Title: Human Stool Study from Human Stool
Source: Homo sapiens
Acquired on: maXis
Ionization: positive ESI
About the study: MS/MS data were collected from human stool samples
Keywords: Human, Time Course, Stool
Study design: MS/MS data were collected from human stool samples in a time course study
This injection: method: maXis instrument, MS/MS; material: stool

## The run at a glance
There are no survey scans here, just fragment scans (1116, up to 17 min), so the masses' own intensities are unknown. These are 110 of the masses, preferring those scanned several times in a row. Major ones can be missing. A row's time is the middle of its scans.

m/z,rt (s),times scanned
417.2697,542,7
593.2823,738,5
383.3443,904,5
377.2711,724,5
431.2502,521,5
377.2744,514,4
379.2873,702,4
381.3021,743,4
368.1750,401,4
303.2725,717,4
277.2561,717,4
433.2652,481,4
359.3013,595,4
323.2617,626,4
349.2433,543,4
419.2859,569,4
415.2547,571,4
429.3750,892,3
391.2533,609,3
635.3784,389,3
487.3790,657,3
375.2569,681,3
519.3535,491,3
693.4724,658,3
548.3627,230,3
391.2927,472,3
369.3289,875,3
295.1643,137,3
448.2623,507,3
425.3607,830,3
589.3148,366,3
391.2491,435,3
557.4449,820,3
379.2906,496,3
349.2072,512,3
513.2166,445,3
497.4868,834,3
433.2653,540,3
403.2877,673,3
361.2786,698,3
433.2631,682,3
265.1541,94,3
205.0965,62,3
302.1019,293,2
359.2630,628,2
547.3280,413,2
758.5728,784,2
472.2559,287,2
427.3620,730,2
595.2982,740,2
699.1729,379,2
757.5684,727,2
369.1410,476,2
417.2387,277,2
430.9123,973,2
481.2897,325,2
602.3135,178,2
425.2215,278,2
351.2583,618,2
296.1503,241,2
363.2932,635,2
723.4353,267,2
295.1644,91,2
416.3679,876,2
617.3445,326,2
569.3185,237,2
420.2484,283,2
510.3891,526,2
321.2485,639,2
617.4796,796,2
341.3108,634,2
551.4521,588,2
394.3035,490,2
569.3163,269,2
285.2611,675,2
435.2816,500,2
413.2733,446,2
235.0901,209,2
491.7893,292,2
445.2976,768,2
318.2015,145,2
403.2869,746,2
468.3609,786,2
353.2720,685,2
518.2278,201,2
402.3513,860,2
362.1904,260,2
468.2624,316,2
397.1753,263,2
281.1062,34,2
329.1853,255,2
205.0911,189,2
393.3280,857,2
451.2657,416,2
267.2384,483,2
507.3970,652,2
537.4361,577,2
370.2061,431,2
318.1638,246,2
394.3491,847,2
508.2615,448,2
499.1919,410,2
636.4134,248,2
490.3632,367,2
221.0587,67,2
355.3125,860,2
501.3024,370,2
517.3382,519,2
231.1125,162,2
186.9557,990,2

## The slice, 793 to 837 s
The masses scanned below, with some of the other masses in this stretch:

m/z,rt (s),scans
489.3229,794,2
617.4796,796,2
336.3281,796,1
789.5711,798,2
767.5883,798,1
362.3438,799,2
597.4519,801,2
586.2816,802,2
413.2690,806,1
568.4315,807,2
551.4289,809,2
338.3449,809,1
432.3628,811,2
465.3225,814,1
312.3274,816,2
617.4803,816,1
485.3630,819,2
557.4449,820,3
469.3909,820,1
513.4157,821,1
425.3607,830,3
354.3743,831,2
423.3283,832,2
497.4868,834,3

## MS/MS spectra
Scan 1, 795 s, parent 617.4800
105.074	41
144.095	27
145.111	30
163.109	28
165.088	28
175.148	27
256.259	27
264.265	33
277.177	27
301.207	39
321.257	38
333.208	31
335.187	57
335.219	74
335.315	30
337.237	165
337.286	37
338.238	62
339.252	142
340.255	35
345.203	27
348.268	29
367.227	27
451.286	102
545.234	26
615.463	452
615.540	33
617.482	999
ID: Ion formula probably C36H66NaO6+. A better scan would help confirm this.

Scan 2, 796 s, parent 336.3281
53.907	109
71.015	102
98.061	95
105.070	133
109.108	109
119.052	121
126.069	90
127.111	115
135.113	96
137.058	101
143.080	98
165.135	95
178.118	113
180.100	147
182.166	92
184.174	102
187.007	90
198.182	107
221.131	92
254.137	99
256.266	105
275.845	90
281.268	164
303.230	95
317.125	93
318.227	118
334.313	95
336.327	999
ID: Ion formula probably C22H42NO+. A better scan would help confirm this.

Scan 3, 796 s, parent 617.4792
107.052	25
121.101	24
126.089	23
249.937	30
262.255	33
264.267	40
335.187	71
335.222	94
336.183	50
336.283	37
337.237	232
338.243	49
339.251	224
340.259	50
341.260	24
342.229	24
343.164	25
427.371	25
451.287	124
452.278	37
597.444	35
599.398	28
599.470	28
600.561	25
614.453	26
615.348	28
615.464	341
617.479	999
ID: Ion formula probably C36H66NaO6+. A better scan would help confirm this.

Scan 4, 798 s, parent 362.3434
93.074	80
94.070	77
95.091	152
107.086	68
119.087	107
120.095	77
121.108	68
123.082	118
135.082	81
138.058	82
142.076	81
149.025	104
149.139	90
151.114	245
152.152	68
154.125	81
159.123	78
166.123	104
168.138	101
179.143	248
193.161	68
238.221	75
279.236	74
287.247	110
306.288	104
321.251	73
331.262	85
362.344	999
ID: Ion formula probably C24H44NO+. A better scan would help confirm this.

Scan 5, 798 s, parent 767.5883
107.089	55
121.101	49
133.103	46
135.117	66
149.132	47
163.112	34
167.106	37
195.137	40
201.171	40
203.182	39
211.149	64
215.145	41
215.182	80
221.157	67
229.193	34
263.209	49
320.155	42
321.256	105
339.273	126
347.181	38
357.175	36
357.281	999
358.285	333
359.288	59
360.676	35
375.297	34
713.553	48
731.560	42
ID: Ion formula probably C48H79O7+. A better scan would help confirm this.
Peak assignments: m/z 121.101 C9H13+; m/z 133.103 C10H13+; m/z 135.117 C10H15+; m/z 149.132 C11H17+; m/z 195.137 C12H19O2+; m/z 211.149 C16H19+; m/z 215.145 C15H19O+; m/z 215.182 C16H23+; m/z 321.256 C24H33+; m/z 357.281 C24H37O2+; m/z 713.553 C48H73O4+ loss of 3 H2O; m/z 731.560 C48H75O5+ loss of 2 H2O

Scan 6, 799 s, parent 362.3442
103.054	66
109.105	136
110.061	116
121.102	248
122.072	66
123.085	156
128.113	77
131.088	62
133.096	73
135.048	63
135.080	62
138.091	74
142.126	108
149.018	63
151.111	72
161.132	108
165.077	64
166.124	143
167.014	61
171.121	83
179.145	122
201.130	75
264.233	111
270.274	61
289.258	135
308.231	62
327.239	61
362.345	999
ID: Ion formula probably C24H44NO+. A better scan would help confirm this.

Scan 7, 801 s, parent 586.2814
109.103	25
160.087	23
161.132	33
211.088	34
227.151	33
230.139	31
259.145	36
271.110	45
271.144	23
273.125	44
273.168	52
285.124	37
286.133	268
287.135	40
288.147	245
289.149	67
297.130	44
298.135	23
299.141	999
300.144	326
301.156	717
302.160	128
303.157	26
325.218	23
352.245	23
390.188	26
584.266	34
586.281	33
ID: Formula candidates: C35H40NO7+ 0.11. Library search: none.

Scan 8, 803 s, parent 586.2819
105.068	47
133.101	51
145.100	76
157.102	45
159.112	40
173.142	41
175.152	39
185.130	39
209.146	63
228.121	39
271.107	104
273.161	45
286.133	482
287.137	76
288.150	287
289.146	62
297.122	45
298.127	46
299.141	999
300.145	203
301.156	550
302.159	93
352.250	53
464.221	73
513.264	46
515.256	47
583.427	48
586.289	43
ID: Formula candidates: C28H44NO12+ 0.11. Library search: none.

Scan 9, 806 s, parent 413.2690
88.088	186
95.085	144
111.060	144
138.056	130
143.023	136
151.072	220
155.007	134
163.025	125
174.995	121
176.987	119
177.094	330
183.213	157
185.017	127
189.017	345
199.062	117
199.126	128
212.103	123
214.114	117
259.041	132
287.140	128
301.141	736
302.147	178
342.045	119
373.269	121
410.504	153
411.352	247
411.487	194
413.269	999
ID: The ion is C24H38NaO4+. A better scan would help confirm this. Much of the strong signal is not assigned to this ion.

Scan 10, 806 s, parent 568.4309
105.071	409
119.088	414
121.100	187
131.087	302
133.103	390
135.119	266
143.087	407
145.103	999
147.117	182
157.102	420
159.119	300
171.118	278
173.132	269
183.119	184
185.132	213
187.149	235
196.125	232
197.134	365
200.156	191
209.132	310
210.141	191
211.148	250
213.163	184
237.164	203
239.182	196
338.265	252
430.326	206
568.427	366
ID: Small ions: 135.119 C10H15+. No confident formula. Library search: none.

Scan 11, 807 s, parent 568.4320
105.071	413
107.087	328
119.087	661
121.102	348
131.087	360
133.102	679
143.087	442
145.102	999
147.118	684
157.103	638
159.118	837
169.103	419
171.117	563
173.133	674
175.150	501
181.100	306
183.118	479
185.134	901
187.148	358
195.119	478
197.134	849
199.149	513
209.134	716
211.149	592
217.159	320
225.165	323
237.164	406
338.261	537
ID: Small ions: 107.087 C8H11+. Formula candidates: C29H63NO7P+ 0.18; C36H58NO4+ 0.13. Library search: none. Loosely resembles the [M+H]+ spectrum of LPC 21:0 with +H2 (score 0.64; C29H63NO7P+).

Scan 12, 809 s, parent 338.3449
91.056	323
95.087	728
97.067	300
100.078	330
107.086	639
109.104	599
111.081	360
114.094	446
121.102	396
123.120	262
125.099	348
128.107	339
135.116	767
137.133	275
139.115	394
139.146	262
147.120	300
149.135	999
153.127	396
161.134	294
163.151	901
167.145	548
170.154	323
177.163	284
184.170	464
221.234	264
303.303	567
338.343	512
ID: The ion is C22H44NO+. A better scan would help confirm this. Much of the strong signal is not assigned to this ion.

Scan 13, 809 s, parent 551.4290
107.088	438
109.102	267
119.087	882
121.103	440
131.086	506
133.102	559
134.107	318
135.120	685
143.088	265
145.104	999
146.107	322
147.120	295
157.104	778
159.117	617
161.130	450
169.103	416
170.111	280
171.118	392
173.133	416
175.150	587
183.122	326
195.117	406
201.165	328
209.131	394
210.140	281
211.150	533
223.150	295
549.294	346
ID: Ion formula probably C40H55O+. Likely class: Prenol lipids. A better scan would help confirm this.
Peak assignments: m/z 109.102 C8H13+; m/z 119.087 C9H11+; m/z 121.103 C9H13+; m/z 131.086 C10H11+; m/z 133.102 C10H13+; m/z 159.117 C12H15+; m/z 169.103 C13H13+; m/z 171.118 C13H15+; m/z 173.133 C13H17+; m/z 175.150 C13H19+; m/z 195.117 C15H15+; m/z 201.165 C15H21+; m/z 209.131 C16H17+; m/z 211.150 C16H19+; m/z 223.150 C17H19+

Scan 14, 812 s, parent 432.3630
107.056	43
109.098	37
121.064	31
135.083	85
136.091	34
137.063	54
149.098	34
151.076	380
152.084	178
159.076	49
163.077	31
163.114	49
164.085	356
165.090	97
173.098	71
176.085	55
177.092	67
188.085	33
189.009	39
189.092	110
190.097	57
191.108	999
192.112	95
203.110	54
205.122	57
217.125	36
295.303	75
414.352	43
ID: Formula candidates: C24H50NO5+ 0.51. If C24H50NO5+: fragment formulas: 295.303 C20H39O+, 205.122 C13H17O2+, 191.108 C12H15O2+, 177.092 C11H13O2+, 173.098 C12H13O+, 151.076 C9H11O2+. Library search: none.

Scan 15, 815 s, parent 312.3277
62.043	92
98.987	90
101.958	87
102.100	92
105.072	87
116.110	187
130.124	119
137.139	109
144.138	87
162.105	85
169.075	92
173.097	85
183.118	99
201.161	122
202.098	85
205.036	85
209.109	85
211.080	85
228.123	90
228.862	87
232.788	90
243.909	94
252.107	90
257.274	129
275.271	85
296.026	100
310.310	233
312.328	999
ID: Ion formula probably C20H42NO+. A better scan would help confirm this.

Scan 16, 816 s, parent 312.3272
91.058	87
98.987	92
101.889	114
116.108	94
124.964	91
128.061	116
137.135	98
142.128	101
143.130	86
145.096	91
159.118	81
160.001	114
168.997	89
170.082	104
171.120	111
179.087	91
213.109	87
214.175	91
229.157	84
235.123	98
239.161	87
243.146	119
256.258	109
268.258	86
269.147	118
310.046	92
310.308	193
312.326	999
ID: Ion formula probably C20H42NO+. A better scan would help confirm this.

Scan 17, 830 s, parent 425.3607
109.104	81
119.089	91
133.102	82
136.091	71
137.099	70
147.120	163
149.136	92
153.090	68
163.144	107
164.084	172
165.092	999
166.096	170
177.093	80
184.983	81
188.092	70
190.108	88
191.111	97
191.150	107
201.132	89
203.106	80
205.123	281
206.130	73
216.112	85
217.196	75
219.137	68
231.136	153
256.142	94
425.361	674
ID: Formula candidates: C26H49O4+ 0.38. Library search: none.

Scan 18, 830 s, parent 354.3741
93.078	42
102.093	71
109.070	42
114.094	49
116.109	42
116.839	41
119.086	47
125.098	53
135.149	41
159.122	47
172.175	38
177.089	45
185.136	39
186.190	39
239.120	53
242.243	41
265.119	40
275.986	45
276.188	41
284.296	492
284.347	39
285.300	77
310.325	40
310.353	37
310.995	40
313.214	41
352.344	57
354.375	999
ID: Likely formula C23H47NO ([M+H]+, ion C23H48NO+).
Peak assignments: m/z 102.093 C5H12NO+; m/z 116.109 C6H14NO+; m/z 284.296 C18H38NO+ loss of C5H10; m/z 354.375 C23H48NO+ (precursor)
Candidates for C23H47NO [M+H]+, with the chance of each: amylamine-C18:0, CCCCCCCCCCCCCCCCCC(=O)NCCCCC, p=0.07; N-(3-methylbutyl)octadecanamide, CCCCCCCCCCCCCCCCCC(=O)NCCC(C)C, p=0.05; other, p=0.88

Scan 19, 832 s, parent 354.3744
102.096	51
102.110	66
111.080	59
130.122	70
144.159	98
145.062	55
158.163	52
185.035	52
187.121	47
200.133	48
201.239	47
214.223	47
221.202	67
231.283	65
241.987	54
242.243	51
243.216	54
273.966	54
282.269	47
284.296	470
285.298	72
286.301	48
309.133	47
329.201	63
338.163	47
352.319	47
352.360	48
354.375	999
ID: Tentatively amylamine-C18:0, CCCCCCCCCCCCCCCCCC(=O)NCCCCC or a related isomer (C23H47NO, [M+H]+).

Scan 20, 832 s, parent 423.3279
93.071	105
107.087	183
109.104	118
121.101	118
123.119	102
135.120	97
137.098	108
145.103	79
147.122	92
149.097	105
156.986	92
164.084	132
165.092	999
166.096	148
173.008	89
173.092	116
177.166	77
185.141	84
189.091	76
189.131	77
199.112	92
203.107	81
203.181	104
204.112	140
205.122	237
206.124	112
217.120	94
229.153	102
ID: Small ions: 137.098 C9H13O+, 123.119 C9H15+, 107.087 C8H11+, 93.071 C7H9+. No confident formula. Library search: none.

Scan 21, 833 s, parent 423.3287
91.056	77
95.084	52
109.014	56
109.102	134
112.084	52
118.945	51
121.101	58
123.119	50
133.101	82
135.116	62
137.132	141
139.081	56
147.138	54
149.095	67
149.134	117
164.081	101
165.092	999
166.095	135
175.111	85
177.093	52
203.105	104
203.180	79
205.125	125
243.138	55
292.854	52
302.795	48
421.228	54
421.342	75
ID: Small ions: 149.134 C11H17+, 147.138 C8H19O2+, 109.102 C8H13+. No confident formula. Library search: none.

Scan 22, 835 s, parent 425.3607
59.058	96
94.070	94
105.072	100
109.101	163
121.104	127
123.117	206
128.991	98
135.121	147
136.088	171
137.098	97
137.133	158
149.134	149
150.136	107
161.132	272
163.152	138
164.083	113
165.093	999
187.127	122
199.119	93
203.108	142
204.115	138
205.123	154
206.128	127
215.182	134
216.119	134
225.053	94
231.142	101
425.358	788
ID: Small ions: 149.134 C11H17+, 137.133 C10H17+, 137.098 C9H13O+. No confident formula. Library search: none.

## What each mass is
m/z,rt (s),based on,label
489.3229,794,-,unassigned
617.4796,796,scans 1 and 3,tentatively C36H66NaO6+
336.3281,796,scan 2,tentatively C22H42NO+
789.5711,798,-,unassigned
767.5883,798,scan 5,tentatively C48H79O7+
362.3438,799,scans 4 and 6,tentatively C24H44NO+
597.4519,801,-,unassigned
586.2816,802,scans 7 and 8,unassigned
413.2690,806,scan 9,probably C24H38NaO4+ (the spectrum may be mixed)
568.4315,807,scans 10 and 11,unassigned
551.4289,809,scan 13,tentatively C40H55O+
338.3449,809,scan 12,probably C22H44NO+ (the spectrum may be mixed)
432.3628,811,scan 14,unassigned
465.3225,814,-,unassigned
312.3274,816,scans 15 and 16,tentatively C20H42NO+
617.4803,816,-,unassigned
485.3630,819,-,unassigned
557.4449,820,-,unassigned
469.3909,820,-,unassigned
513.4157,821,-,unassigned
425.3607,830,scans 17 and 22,unassigned
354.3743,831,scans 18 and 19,"tentatively amylamine-C18:0 or an isomer, C23H47NO [M+H]+"
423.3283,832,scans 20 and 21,unassigned
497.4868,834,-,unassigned